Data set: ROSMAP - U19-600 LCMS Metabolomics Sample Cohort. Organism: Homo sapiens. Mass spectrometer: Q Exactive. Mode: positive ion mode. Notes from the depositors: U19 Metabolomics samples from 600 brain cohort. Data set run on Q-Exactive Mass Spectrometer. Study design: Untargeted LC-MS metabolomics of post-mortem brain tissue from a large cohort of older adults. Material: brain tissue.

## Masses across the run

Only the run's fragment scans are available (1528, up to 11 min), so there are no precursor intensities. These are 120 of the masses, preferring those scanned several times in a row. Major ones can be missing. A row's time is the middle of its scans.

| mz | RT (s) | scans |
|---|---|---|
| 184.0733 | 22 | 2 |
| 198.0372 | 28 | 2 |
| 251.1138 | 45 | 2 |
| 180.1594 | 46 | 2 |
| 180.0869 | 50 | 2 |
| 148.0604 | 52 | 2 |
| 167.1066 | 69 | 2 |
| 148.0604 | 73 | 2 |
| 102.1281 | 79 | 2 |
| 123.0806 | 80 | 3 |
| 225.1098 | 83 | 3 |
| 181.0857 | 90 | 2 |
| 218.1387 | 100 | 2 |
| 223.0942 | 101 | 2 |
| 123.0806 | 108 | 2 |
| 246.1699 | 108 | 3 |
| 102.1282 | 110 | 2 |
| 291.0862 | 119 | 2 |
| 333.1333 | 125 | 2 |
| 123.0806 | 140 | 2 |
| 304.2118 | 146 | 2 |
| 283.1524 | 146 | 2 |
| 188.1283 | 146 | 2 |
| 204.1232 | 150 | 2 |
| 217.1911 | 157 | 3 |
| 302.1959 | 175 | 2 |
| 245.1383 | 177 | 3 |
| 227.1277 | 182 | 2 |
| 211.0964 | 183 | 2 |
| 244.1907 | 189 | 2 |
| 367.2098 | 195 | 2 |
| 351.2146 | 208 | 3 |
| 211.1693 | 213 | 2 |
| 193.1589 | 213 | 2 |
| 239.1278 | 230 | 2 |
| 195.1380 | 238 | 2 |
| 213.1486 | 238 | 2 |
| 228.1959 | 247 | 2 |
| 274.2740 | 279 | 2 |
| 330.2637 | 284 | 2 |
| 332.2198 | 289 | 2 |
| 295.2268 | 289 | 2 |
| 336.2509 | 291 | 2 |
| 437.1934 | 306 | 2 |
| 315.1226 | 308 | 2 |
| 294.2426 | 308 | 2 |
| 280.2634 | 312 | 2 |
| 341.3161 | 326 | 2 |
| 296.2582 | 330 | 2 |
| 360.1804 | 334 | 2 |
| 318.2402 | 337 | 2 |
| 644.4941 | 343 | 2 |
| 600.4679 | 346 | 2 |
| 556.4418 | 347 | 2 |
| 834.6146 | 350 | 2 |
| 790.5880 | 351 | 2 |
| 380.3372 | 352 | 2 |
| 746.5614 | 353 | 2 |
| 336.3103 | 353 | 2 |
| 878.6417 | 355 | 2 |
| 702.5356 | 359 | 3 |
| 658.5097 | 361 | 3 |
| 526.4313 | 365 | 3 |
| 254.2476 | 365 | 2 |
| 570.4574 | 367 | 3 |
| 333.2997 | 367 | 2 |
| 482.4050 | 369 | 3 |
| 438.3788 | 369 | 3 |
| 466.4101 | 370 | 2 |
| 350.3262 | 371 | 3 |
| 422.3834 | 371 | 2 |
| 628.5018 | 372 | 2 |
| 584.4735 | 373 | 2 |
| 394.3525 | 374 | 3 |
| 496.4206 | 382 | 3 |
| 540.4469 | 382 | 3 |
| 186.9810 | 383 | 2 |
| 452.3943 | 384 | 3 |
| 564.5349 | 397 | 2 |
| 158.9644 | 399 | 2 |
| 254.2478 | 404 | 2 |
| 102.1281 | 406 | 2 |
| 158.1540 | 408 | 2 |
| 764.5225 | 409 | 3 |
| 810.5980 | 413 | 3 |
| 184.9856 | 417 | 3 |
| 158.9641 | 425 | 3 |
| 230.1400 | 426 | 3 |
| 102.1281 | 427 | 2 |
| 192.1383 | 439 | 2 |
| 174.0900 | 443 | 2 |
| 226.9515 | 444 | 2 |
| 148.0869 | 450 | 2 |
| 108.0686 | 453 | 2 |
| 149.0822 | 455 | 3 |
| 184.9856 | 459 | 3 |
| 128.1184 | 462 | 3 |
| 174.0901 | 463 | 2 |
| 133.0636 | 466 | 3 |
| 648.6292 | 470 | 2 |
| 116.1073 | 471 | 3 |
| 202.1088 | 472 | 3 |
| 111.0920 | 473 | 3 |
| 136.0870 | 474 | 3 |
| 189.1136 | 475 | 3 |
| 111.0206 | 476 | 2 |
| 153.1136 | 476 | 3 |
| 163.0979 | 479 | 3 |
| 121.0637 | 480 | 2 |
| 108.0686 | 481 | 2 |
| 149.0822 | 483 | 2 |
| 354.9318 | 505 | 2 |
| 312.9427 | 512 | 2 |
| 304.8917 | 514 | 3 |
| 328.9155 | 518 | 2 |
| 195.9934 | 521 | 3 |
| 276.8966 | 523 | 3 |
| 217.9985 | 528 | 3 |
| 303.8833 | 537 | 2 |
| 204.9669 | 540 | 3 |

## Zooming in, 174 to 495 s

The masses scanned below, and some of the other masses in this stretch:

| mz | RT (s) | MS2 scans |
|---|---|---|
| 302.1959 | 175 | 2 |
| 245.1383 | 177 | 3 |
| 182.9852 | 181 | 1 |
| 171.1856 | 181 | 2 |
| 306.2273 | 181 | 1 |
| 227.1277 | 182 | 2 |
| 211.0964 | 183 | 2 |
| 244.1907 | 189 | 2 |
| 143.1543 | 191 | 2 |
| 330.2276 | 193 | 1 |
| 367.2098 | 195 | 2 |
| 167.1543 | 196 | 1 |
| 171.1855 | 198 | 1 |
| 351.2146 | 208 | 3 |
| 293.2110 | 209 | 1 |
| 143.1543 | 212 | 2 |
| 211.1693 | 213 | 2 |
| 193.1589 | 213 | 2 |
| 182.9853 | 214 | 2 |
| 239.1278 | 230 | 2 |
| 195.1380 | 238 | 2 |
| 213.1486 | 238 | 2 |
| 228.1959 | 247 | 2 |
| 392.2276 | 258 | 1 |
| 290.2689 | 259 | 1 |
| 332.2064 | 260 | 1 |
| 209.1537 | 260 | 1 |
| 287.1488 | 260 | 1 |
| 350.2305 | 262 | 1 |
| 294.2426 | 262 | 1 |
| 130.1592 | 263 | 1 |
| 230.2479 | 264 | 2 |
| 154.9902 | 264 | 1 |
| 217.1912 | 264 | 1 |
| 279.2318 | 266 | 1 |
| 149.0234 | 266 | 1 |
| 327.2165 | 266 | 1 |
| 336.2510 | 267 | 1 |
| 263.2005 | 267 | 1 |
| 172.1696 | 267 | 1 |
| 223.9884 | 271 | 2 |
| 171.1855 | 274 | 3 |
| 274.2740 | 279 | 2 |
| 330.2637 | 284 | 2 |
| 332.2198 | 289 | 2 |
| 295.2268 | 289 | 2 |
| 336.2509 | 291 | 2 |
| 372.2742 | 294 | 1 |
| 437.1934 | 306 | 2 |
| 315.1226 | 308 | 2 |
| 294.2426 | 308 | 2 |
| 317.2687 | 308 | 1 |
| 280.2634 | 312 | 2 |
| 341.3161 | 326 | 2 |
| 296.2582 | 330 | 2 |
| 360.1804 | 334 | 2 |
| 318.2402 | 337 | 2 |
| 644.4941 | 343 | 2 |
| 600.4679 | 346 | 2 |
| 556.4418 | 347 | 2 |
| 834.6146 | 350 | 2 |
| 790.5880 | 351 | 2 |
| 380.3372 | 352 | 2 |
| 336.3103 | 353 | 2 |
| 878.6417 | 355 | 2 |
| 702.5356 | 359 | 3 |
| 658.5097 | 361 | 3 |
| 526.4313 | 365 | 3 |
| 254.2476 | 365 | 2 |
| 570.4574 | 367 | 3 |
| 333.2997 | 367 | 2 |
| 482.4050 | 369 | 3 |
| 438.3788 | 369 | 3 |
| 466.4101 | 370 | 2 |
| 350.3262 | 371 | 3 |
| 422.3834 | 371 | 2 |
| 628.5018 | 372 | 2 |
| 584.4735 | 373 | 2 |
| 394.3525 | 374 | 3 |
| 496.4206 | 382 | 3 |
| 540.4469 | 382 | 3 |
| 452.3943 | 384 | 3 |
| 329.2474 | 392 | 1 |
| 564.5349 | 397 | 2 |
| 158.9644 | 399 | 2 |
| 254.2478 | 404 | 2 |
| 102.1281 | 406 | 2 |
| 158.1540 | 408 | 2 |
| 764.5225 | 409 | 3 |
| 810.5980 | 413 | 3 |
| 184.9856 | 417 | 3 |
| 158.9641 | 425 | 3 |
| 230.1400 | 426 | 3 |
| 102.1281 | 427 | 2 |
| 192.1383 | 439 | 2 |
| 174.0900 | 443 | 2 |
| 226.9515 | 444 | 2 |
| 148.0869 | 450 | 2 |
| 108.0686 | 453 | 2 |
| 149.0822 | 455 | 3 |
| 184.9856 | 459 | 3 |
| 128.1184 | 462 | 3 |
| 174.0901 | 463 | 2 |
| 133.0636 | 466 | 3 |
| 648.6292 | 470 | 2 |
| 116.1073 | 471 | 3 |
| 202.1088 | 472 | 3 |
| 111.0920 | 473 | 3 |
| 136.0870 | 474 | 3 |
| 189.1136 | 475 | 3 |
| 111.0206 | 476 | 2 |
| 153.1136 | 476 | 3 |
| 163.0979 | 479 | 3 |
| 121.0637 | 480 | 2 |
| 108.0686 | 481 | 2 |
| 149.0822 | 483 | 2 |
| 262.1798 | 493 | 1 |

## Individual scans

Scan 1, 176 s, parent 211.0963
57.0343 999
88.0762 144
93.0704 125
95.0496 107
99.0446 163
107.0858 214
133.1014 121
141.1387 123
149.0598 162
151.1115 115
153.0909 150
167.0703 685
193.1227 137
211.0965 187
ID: Composition C11H15O4+; not identified further.
Peaks:
- 57.0343 C3H5O+
- 93.0704 C7H9+
- 95.0496 C6H7O+
- 99.0446 C5H7O2+
- 107.0858 C8H11+
- 133.1014 C10H13+ (CH2O4 lost)
- 149.0598 C9H9O2+ (C2H6O2 lost)
- 153.0909 C9H13O2+ (C2H2O2 lost)
- 167.0703 C9H11O3+ (C2H4O lost)
- 211.0965 precursor

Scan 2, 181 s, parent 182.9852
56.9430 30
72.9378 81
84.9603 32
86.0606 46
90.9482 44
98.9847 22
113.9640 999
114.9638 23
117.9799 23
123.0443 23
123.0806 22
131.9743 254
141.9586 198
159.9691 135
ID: Reads as inorganic or metal-containing ion.

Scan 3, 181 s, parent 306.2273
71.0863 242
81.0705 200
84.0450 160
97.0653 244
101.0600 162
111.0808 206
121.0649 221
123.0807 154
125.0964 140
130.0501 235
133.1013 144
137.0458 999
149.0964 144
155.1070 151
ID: Tentative composition C15H32NO5+. This scan alone may not settle the call.
Peaks:
- 71.0863 C5H11+
- 81.0705 C6H9+
- 84.0450 C4H6NO+
- 97.0653 C6H9O+
- 101.0600 C5H9O2+
- 111.0808 C7H11O+
- 121.0649 C8H9O+
- 123.0807 C8H11O+
- 125.0964 C8H13O+
- 130.0501 C5H8NO3+
- 133.1013 C10H13+
- 137.0458 C4H9O5+
- 149.0964 C10H13O+
- 155.1070 C9H15O2+

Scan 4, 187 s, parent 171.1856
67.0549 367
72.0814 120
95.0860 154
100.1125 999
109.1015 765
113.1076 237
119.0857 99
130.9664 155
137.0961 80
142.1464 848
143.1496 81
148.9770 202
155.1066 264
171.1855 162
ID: C10H23N2+; most likely C10H22N2 as [M+H]+. No structure assigned.
Peaks:
- 67.0549 C5H7+
- 72.0814 C4H10N+ (C6H13N lost)
- 100.1125 C6H14N+ (C4H9N lost)
- 113.1076 C6H13N2+ (C4H10 lost)
- 171.1855 precursor

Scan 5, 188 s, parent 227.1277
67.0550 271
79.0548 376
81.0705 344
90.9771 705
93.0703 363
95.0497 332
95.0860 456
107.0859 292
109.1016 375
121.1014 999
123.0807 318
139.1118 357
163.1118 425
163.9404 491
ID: C12H19O4+; most likely C12H18O4 as [M+H]+. No structure assigned.
Peaks:
- 67.0550 C5H7+
- 79.0548 C6H7+
- 81.0705 C6H9+
- 93.0703 C7H9+
- 95.0497 C6H7O+
- 95.0860 C7H11+
- 107.0859 C8H11+
- 109.1016 C8H13+
- 121.1014 C9H13+
- 123.0807 C8H11O+
- 139.1118 C9H15O+ (C3H4O3 lost)
- 163.1118 C11H15O+ (CH2O2 + H2O lost)

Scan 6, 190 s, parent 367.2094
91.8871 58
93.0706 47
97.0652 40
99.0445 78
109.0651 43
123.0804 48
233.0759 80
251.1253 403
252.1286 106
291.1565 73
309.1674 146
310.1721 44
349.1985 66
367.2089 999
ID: Tentative composition C18H32NaO6+. This scan alone may not settle the call.
Peaks:
- 93.0706 C7H9+
- 97.0652 C6H9O+
- 99.0445 C5H7O2+
- 109.0651 C7H9O+
- 123.0804 C8H11O+
- 251.1253 C12H20NaO4+
- 291.1565 C15H24NaO4+ (C3H8O2 lost)
- 309.1674 C15H26NaO5+ (C3H6O lost)
- 367.2089 precursor

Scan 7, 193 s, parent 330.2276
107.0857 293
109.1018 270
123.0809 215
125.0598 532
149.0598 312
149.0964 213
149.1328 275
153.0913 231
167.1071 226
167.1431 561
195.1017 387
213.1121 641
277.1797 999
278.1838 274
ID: C17H32NO5+; most likely C17H28O5 as [M+NH4]+. No structure assigned.
Peaks:
- 107.0857 C8H11+
- 109.1018 C8H13+
- 123.0809 C8H11O+
- 125.0598 C7H9O2+
- 149.0598 C9H9O2+
- 149.0964 C10H13O+
- 149.1328 C11H17+
- 153.0913 C9H13O2+
- 167.1071 C10H15O2+
- 167.1431 C11H19O+
- 213.1121 C11H17O4+
- 277.1797 C17H25O3+ (2 H2O + NH3 lost)

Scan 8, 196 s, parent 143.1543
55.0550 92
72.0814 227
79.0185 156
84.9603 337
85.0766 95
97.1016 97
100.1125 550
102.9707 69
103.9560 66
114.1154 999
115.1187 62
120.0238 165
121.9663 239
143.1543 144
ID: C8H19N2+; most likely C8H18N2 as [M+H]+. No structure assigned.
Peaks:
- 55.0550 C4H7+ (C4H12N2 lost)
- 72.0814 C4H10N+ (C4H9N lost)
- 85.0766 C4H9N2+ (C4H10 lost)
- 97.1016 C7H13+ (CH6N2 lost)
- 100.1125 C6H14N+ (C2H5N lost)
- 143.1543 precursor

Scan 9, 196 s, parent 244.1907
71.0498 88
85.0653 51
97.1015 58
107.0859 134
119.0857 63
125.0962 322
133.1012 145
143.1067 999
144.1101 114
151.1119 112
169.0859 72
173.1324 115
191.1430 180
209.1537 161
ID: C13H26NO3+; most likely C13H22O3 as [M+NH4]+. No structure assigned.
Peaks:
- 71.0498 C4H7O+
- 85.0653 C5H9O+
- 97.1015 C7H13+
- 107.0859 C8H11+
- 119.0857 C9H11+
- 125.0962 C8H13O+
- 133.1012 C10H13+
- 143.1067 C8H15O2+
- 151.1119 C10H15O+
- 173.1324 C13H17+
- 191.1430 C13H19O+ (2 H2O + NH3 lost)
- 209.1537 C13H21O2+ (H2O + NH3 lost)

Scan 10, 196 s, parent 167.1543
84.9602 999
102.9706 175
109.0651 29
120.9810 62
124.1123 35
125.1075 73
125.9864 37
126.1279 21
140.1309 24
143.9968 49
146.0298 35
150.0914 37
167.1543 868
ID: Tentative composition C10H19N2+. The call may need more than this one scan. Some main peaks are unassigned, so the spectrum may be mixed.

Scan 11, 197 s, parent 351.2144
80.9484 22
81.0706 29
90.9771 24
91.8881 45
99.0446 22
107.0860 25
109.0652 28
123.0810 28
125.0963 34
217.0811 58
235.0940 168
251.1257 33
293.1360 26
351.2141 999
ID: Tentative composition C18H32NaO5+. This scan alone may not settle the call.
Peaks:
- 81.0706 C6H9+
- 99.0446 C5H7O2+
- 107.0860 C8H11+
- 109.0652 C7H9O+
- 123.0810 C8H11O+
- 125.0963 C8H13O+
- 235.0940 C11H16NaO4+
- 251.1257 C12H20NaO4+
- 293.1360 C14H22NaO5+ (C4H10 lost)
- 351.2141 precursor

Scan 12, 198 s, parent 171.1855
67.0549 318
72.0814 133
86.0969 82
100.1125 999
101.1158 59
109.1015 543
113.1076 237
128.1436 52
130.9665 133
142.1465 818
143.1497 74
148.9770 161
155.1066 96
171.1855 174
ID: C10H23N2+; most likely C10H22N2 as [M+H]+. No structure assigned.
Peaks:
- 67.0549 C5H7+
- 72.0814 C4H10N+ (C6H13N lost)
- 86.0969 C5H12N+ (C5H11N lost)
- 100.1125 C6H14N+ (C4H9N lost)
- 113.1076 C6H13N2+ (C4H10 lost)
- 128.1436 C8H18N+ (C2H5N lost)
- 171.1855 precursor

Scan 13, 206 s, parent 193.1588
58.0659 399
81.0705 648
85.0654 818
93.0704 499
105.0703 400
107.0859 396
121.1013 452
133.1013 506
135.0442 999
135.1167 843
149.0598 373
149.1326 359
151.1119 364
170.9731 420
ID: Composition C13H21O+; not identified further.
Chance of each structure for C13H20O [M+H]+:
- 0.10 beta-ionone, CC(=O)C=CC1=C(C)CCCC1(C)C
- 0.90 something else
Peaks:
- 81.0705 C6H9+
- 85.0654 C5H9O+
- 93.0704 C7H9+
- 105.0703 C8H9+ (C5H12O lost)
- 107.0859 C8H11+ (C5H10O lost)
- 121.1013 C9H13+ (C4H8O lost)
- 133.1013 C10H13+ (C3H8O lost)
- 135.1167 C10H15+ (C3H6O lost)
- 149.1326 C11H17+ (C2H4O lost)
- 151.1119 C10H15O+ (C3H6 lost)

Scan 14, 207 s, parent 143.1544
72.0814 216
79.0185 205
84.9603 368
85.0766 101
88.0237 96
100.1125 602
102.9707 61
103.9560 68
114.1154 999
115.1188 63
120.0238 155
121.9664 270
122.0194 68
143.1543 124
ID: C8H19N2+; most likely C8H18N2 as [M+H]+. No structure assigned.
Peaks:
- 72.0814 C4H10N+ (C4H9N lost)
- 85.0766 C4H9N2+ (C4H10 lost)
- 100.1125 C6H14N+ (C2H5N lost)
- 143.1543 precursor

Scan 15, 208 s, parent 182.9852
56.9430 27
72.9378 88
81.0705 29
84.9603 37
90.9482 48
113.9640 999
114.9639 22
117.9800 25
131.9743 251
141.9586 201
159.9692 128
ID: Reads as inorganic or metal-containing ion.

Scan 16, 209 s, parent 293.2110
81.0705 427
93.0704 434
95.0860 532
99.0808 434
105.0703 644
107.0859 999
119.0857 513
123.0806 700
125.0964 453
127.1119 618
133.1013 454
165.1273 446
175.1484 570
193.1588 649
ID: Composition C18H29O3+; not identified further.
Peaks:
- 81.0705 C6H9+
- 93.0704 C7H9+
- 95.0860 C7H11+
- 99.0808 C6H11O+
- 105.0703 C8H9+
- 107.0859 C8H11+
- 119.0857 C9H11+
- 123.0806 C8H11O+
- 125.0964 C8H13O+
- 127.1119 C8H15O+
- 133.1013 C10H13+
- 165.1273 C11H17O+
- 175.1484 C13H19+
- 193.1588 C13H21O+

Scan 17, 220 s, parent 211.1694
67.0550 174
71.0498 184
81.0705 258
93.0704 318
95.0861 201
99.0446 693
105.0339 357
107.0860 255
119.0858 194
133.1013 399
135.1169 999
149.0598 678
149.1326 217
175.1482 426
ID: C13H23O2+; most likely C13H22O2 as [M+H]+. No structure assigned.
Peaks:
- 67.0550 C5H7+
- 71.0498 C4H7O+
- 81.0705 C6H9+
- 93.0704 C7H9+
- 95.0861 C7H11+
- 99.0446 C5H7O2+
- 107.0860 C8H11+
- 133.1013 C10H13+
- 135.1169 C10H15+ (C3H8O2 lost)
- 149.1326 C11H17+ (C2H6O2 lost)
- 175.1482 C13H19+ (2 H2O lost)

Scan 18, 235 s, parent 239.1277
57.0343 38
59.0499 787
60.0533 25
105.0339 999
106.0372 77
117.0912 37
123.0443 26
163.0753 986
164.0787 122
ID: C13H19O4+; most likely C13H18O4 as [M+H]+. No structure assigned.
Chance of each structure for C13H18O4 [M+H]+:
- 0.14 2-[2-(2-methoxyethoxy)ethoxy]-1-phenylethanone, COCCOCCOCC(=O)c1ccccc1
- 0.09 1-(2-hydroxypropoxy)propan-2-yl benzoate, CC(O)COCC(C)OC(=O)c1ccccc1
- 0.77 something else
Peaks:
- 59.0499 C3H7O+
- 105.0339 C7H5O+
- 163.0753 C10H11O2+ (C3H8O2 lost)

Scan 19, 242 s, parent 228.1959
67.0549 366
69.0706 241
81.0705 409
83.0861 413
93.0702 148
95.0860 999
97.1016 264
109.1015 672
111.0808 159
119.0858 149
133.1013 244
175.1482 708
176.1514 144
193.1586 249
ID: Composition C13H26NO2+; not identified further.
Peaks:
- 67.0549 C5H7+
- 69.0706 C5H9+
- 81.0705 C6H9+
- 83.0861 C6H11+
- 93.0702 C7H9+
- 95.0860 C7H11+
- 97.1016 C7H13+
- 109.1015 C8H13+
- 111.0808 C7H11O+
- 119.0858 C9H11+
- 133.1013 C10H13+
- 175.1482 C13H19+ (2 H2O + NH3 lost)
- 193.1586 C13H21O+ (H2O + NH3 lost)

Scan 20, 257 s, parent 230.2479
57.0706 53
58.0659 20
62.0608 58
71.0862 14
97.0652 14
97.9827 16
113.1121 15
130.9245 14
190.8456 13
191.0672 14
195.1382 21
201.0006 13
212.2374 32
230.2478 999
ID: C14H32NO+; most likely C14H31NO as [M+H]+. No structure assigned.

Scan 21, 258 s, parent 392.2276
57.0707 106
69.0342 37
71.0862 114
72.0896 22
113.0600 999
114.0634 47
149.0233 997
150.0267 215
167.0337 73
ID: Likely C=C(C)C(=O)OCCOCCOCCOCCOCCOC(=O)C(=C)C (C18H30O8, [M+NH4]+).
Chance of each structure for C18H30O8 [M+NH4]+:
- 0.71 C=C(C)C(=O)OCCOCCOCCOCCOCCOC(=O)C(=C)C
- 0.29 something else
Peaks:
- 57.0707 C4H9+
- 71.0862 C5H11+
- 113.0600 C6H9O2+
- 149.0233 C8H5O3+
- 167.0337 C8H7O4+

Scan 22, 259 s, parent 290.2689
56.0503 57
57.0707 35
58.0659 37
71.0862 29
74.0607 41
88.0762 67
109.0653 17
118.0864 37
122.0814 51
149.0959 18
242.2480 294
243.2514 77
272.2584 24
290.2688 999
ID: [M+H]+ of C16H35NO3; a weak lead is N,N-bis(2-hydroxyethyl)dodecan-1-amine oxide, CCCCCCCCCCCC[N+]([O-])(CCO)CCO or something close to it. Class: Organonitrogen compounds.
Peaks:
- 56.0503 C3H6N+
- 57.0707 C4H9+
- 58.0659 C3H8N+
- 71.0862 C5H11+
- 74.0607 C3H8NO+
- 88.0762 C4H10NO+
- 109.0653 C7H9O+
- 118.0864 C5H12NO2+
- 122.0814 C4H12NO3+
- 242.2480 C15H32NO+ (CH4O2 lost)
- 272.2584 C16H34NO2+ (H2O lost)
- 290.2688 precursor

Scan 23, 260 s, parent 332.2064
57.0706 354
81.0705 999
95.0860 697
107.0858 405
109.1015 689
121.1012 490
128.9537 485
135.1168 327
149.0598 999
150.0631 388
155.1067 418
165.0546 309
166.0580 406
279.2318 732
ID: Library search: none. No confident formula. Fragments with one fitting formula: 155.1067 C9H15O2+, 135.1168 C10H15+, 121.1012 C9H13+, 109.1015 C8H13+, 107.0858 C8H11+, 95.0860 C7H11+, 81.0705 C6H9+.

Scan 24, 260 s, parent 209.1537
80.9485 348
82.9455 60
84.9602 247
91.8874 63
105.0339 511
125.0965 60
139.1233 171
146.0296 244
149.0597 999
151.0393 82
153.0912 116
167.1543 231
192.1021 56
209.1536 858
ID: Tentative composition C13H21O2+. Possibly formed in the source. Some main peaks are unassigned, so the spectrum may be mixed.

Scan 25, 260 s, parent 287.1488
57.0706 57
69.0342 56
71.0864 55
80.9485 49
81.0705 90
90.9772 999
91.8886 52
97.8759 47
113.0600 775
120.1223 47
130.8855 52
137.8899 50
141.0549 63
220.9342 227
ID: Tentative composition C14H23O6+. Some main peaks are unassigned, so the spectrum may be mixed.

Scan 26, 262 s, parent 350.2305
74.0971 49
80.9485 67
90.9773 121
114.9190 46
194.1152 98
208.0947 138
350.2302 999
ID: Composition C18H33NNaO4+; not identified further. This scan alone may not settle the call.
Peaks:
- 74.0971 C4H12N+
- 194.1152 C9H17NNaO2+
- 208.0947 C9H15NNaO3+
- 350.2302 precursor

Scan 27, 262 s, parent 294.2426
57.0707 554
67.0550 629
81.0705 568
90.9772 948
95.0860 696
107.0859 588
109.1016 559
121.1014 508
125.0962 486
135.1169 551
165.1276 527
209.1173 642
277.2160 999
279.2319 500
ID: Tentatively the lipid FA 18:3;O amide (C18H31NO2, [M+H]+).
Peaks:
- 57.0707 C4H9+
- 67.0550 C5H7+
- 81.0705 C6H9+
- 95.0860 C7H11+
- 107.0859 C8H11+
- 109.1016 C8H13+
- 121.1014 C9H13+
- 125.0962 C8H13O+
- 135.1169 C10H15+
- 165.1276 C11H17O+
- 277.2160 C18H29O2+ (NH3 lost)

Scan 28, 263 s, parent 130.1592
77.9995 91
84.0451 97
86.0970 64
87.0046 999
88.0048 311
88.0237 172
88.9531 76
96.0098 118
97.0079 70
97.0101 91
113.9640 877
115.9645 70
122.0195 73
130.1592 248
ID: Tentative composition C8H20N+. This scan alone may not settle the call. Some main peaks are unassigned, so the spectrum may be mixed.

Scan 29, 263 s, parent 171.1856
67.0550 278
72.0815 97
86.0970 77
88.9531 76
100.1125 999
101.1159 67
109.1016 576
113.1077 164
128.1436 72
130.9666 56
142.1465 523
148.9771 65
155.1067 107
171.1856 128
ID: C10H23N2+; most likely C10H22N2 as [M+H]+. No structure assigned.
Peaks:
- 67.0550 C5H7+
- 72.0815 C4H10N+ (C6H13N lost)
- 86.0970 C5H12N+ (C5H11N lost)
- 100.1125 C6H14N+ (C4H9N lost)
- 113.1077 C6H13N2+ (C4H10 lost)
- 128.1436 C8H18N+ (C2H5N lost)
- 171.1856 precursor

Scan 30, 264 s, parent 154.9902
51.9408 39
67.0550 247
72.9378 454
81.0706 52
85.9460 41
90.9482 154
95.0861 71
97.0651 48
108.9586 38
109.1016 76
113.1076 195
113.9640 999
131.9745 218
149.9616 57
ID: Reads as iron adduct ion (FeC4H7N2O+).

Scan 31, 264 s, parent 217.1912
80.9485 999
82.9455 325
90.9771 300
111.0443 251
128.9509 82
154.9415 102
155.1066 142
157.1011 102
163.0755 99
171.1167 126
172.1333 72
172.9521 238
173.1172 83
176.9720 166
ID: Tentative composition C11H25N2O2+. This ion alone may not settle the call. Some main peaks are unassigned, so the spectrum may be mixed.

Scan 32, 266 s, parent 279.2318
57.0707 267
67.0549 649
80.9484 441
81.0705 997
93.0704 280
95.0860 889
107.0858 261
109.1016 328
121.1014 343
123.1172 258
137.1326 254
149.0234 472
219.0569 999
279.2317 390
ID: Composition C18H31O2+; not identified further.
Peaks:
- 57.0707 C4H9+
- 67.0549 C5H7+
- 81.0705 C6H9+
- 93.0704 C7H9+
- 95.0860 C7H11+
- 107.0858 C8H11+
- 109.1016 C8H13+
- 121.1014 C9H13+
- 123.1172 C9H15+
- 137.1326 C10H17+
- 279.2317 precursor

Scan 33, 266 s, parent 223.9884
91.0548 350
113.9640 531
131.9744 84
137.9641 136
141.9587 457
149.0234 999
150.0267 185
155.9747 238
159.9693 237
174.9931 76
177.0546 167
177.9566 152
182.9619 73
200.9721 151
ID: Reads as inorganic or metal-containing ion.

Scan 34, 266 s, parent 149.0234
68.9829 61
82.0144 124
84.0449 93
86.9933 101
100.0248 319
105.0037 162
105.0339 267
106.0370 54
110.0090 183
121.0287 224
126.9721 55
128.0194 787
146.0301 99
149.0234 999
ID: Composition C8H5O3+; not identified further.

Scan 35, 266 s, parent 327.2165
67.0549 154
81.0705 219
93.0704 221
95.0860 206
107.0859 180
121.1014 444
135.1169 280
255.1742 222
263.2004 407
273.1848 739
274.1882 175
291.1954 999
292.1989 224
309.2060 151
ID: C18H31O5+; most likely C18H30O5 as [M+H]+. No structure assigned.
Peaks:
- 67.0549 C5H7+
- 81.0705 C6H9+
- 93.0704 C7H9+
- 95.0860 C7H11+
- 107.0859 C8H11+
- 121.1014 C9H13+
- 135.1169 C10H15+
- 255.1742 C18H23O+
- 263.2004 C17H27O2+ (CH2O2 + H2O lost)
- 273.1848 C18H25O2+ (3 H2O lost)
- 291.1954 C18H27O3+ (2 H2O lost)
- 309.2060 C18H29O4+ (H2O lost)

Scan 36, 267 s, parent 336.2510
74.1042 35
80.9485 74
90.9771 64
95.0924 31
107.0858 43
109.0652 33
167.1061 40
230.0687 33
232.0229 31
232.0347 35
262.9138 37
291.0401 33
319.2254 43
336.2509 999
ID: Composition C18H35NNaO3+; not identified further. This scan alone may not settle the call.

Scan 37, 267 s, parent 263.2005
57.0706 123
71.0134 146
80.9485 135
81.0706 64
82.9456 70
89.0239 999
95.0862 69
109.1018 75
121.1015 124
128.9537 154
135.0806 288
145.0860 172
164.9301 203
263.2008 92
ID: Composition C17H27O2+; not identified further. This scan alone may not settle the call. Some main peaks are unassigned, so the spectrum may be mixed.

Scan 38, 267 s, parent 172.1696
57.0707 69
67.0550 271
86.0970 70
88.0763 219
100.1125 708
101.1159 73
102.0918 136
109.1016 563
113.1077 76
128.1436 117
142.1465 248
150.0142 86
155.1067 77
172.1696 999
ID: C10H22NO+; most likely C10H21NO as [M+H]+. No structure assigned.
Peaks:
- 57.0707 C4H9+
- 67.0550 C5H7+
- 86.0970 C5H12N+ (C5H10O lost)
- 88.0763 C4H10NO+ (C6H12 lost)
- 100.1125 C6H14N+ (C4H8O lost)
- 102.0918 C5H12NO+ (C5H10 lost)
- 109.1016 C8H13+
- 128.1436 C8H18N+ (C2H4O lost)
- 172.1696 precursor

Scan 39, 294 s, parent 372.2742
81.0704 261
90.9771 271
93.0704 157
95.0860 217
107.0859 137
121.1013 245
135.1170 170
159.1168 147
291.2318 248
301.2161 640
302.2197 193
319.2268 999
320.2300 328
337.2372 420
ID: C20H38NO5+; most likely C20H34O5 as [M+NH4]+. No structure assigned.
Peaks:
- 81.0704 C6H9+
- 93.0704 C7H9+
- 95.0860 C7H11+
- 107.0859 C8H11+
- 121.1013 C9H13+
- 135.1170 C10H15+
- 159.1168 C12H15+
- 291.2318 C19H31O2+
- 301.2161 C20H29O2+
- 319.2268 C20H31O3+ (2 H2O + NH3 lost)

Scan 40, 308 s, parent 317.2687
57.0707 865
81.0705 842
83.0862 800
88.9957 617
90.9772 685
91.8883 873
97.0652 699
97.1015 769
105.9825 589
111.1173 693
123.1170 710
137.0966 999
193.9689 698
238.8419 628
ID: Composition C18H37O4+; not identified further.
Peaks:
- 57.0707 C4H9+
- 81.0705 C6H9+
- 83.0862 C6H11+
- 97.0652 C6H9O+
- 97.1015 C7H13+
- 111.1173 C8H15+
- 123.1170 C9H15+
- 137.0966 C9H13O+

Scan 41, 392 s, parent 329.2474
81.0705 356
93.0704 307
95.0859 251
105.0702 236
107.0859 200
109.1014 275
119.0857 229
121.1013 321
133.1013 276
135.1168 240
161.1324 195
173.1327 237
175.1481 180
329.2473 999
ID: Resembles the [M+H]+ spectrum of 2-Androstenone (CC12CCC3C(CCC4CC=CCC43C)C1CCC2=O, m/z 273.2213); the precursor differs by +C3H4O. 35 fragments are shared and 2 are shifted. Likely C22H32O2, observed as [M+H]+. The scaffold is a hypothesis.
Peaks:
- 81.0705 C6H9+
- 93.0704 C7H9+
- 95.0859 C7H11+
- 105.0702 C8H9+
- 107.0859 C8H11+
- 109.1014 C8H13+
- 119.0857 C9H11+
- 121.1013 C9H13+
- 133.1013 C10H13+
- 135.1168 C10H15+
- 161.1324 C12H17+
- 173.1327 C13H17+
- 175.1481 C13H19+
- 329.2473 precursor

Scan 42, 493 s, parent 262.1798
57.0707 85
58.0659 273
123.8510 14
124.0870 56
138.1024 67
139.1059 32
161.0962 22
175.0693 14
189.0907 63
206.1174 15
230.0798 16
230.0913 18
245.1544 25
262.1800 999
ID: Composition C16H24NO2+; not identified further.
Peaks:
- 57.0707 C4H9+
- 58.0659 C3H8N+
- 161.0962 C11H13O+
- 189.0907 C12H13O2+ (C4H11N lost)
- 206.1174 C12H16NO2+ (C4H8 lost)
- 245.1544 C16H21O2+ (NH3 lost)
- 262.1800 precursor

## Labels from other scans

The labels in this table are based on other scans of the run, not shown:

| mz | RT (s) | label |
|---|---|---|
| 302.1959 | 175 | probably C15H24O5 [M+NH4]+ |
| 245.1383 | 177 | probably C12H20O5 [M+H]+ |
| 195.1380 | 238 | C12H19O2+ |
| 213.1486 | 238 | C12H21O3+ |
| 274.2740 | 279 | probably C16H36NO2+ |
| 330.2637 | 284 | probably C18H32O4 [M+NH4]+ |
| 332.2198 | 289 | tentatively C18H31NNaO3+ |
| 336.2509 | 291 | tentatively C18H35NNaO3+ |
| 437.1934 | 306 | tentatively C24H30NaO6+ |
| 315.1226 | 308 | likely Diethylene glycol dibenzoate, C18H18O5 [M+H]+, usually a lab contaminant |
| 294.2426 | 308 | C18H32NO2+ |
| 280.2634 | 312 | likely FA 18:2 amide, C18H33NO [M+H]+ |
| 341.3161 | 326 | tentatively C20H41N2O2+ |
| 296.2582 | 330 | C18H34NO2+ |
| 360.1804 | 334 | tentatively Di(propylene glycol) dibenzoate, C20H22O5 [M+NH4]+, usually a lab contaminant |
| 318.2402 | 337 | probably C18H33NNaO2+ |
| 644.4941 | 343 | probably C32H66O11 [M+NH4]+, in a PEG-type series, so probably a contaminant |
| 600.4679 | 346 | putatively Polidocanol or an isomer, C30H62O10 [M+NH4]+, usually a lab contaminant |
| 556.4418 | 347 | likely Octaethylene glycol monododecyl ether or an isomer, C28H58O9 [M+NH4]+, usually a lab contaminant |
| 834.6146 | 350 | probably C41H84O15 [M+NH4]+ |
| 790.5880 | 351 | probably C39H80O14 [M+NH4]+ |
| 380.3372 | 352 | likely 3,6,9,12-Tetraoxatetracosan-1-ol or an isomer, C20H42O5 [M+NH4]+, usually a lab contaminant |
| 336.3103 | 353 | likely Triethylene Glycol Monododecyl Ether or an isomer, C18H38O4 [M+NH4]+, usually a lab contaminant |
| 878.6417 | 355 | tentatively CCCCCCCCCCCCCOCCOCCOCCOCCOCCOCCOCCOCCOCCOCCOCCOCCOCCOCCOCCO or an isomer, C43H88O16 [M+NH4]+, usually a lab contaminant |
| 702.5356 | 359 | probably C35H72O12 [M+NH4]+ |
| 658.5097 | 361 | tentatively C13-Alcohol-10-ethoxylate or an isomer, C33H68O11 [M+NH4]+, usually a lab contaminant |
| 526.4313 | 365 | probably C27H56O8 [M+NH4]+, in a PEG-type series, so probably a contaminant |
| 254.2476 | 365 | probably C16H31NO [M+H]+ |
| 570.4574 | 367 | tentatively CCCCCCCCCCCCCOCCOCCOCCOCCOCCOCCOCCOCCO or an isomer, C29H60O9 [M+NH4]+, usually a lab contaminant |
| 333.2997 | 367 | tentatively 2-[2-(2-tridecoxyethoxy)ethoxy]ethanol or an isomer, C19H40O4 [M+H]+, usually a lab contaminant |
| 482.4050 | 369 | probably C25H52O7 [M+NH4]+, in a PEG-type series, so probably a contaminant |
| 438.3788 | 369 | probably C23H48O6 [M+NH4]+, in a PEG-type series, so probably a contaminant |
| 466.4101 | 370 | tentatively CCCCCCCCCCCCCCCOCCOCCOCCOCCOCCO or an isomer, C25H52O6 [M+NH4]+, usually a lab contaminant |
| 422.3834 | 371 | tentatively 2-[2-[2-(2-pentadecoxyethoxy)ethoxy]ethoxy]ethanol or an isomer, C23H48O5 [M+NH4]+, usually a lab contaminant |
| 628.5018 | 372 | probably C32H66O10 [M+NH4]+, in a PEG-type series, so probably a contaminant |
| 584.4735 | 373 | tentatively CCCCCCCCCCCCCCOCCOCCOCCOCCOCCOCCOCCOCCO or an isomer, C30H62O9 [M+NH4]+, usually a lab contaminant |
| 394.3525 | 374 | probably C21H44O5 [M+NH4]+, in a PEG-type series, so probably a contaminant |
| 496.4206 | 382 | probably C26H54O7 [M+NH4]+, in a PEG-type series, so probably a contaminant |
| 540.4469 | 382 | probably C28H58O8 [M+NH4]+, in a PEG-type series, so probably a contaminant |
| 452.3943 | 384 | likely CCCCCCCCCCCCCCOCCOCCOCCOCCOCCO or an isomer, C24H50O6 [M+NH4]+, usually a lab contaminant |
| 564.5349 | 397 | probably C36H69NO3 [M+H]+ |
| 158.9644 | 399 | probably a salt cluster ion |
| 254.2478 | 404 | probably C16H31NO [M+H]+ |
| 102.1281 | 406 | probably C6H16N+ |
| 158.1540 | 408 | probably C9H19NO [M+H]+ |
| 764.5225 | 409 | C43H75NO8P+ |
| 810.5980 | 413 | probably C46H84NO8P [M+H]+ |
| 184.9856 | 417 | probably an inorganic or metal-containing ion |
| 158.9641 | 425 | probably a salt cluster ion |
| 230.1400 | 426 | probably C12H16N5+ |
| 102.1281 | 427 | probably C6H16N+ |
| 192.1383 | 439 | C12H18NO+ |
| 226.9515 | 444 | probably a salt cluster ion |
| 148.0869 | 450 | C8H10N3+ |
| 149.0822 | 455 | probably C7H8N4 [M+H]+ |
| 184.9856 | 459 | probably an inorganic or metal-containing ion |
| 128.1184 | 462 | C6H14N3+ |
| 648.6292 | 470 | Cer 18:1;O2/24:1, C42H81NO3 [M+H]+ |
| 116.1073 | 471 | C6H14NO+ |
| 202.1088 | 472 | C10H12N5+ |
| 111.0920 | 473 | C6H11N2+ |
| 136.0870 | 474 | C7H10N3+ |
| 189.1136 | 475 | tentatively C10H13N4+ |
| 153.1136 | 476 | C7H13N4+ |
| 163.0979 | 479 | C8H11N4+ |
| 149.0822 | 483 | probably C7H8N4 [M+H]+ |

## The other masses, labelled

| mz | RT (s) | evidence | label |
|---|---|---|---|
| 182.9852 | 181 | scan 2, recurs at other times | probably an inorganic or metal-containing ion (perhaps background, or a peak's tail) |
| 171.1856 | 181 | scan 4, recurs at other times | probably C10H22N2 [M+H]+ (perhaps background, or a peak's tail) |
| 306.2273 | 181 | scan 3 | tentatively C15H32NO5+ |
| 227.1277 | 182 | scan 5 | probably C12H18O4 [M+H]+ |
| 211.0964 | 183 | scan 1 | C11H15O4+ |
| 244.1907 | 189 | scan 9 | probably C13H22O3 [M+NH4]+ |
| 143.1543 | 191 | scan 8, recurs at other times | probably C8H18N2 [M+H]+ (perhaps background, or a peak's tail) |
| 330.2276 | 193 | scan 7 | probably C17H28O5 [M+NH4]+ |
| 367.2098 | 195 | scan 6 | tentatively C18H32NaO6+ |
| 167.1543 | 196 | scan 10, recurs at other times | tentatively C10H19N2+ (the spectrum may be mixed) (perhaps background, or a peak's tail) |
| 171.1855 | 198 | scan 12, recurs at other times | probably C10H22N2 [M+H]+ (perhaps background, or a peak's tail) |
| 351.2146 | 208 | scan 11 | tentatively C18H32NaO5+ |
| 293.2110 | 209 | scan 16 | C18H29O3+ |
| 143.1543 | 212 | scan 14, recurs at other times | probably C8H18N2 [M+H]+ (perhaps background, or a peak's tail) |
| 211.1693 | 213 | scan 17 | probably C13H22O2 [M+H]+ |
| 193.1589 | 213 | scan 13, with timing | probably [M+H-H2O]+ of the molecule that gives 211.1693 (C13H22O2) |
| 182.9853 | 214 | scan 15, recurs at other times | probably an inorganic or metal-containing ion (perhaps background, or a peak's tail) |
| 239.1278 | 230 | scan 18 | probably C13H18O4 [M+H]+ |
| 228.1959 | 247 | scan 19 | C13H26NO2+ |
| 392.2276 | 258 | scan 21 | likely C=C(C)C(=O)OCCOCCOCCOCCOCCOC(=O)C(=C)C, C18H30O8 [M+NH4]+, usually a lab contaminant |
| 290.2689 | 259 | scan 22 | tentatively N,N-bis(2-hydroxyethyl)dodecan-1-amine oxide or an isomer, C16H35NO3 [M+H]+, usually a lab contaminant |
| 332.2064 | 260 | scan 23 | unknown |
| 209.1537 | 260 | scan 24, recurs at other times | tentatively C13H21O2+ (the spectrum may be mixed) (perhaps background, or a peak's tail) |
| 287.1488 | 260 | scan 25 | tentatively C14H23O6+ (the spectrum may be mixed) |
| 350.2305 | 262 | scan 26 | probably C18H33NNaO4+ |
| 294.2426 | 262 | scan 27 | tentatively FA 18:3;O amide, C18H31NO2 [M+H]+ |
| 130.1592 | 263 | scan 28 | tentatively C8H20N+ (the spectrum may be mixed) |
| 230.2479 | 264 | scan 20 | probably C14H31NO [M+H]+ |
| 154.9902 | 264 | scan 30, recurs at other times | probably an iron adduct ion (perhaps background, or a peak's tail) |
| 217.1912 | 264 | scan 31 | tentatively C11H25N2O2+ (the spectrum may be mixed) |
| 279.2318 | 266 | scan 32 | C18H31O2+ |
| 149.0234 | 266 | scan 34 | probably C8H5O3+ |
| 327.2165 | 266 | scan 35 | probably C18H30O5 [M+H]+ |
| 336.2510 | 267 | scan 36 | probably C18H35NNaO3+ |
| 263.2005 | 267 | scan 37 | probably C17H27O2+ (the spectrum may be mixed) |
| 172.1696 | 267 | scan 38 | probably C10H21NO [M+H]+ |
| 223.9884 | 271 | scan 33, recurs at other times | probably an inorganic or metal-containing ion (perhaps background, or a peak's tail) |
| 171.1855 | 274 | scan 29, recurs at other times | probably C10H22N2 [M+H]+ (perhaps background, or a peak's tail) |
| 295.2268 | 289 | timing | probably [M+H-H2O]+ of the molecule that gives 330.2637 (C18H32O4) |
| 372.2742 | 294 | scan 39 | probably C20H34O5 [M+NH4]+ |
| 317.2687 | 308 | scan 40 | C18H37O4+ |
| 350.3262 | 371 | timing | probably [M+NH4]+ of the molecule that gives 333.2997 (tentatively 2-[2-(2-tridecoxyethoxy)ethoxy]ethanol or an isomer), usually a lab contaminant |
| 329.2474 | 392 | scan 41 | probably C22H32O2 [M+H]+ |
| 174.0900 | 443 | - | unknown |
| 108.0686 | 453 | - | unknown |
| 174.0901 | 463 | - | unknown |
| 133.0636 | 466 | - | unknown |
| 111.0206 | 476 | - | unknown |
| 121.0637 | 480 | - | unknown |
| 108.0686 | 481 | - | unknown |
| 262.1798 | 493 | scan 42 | C16H24NO2+ |

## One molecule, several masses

- At 213 s, 2 masses probably come from one molecule, C13H22O2: 211.1693 [M+H]+ and 193.1589 [M+H-H2O]+.
- At 284 s, 2 masses probably come from one molecule, C18H32O4: 330.2637 [M+NH4]+ and 295.2268 [M+H-H2O]+.
- At 367 s, 2 masses probably come from one molecule, tentatively 2-[2-(2-tridecoxyethoxy)ethoxy]ethanol or an isomer (C19H40O4), usually a lab contaminant: 333.2997 [M+H]+ and 350.3262 [M+NH4]+.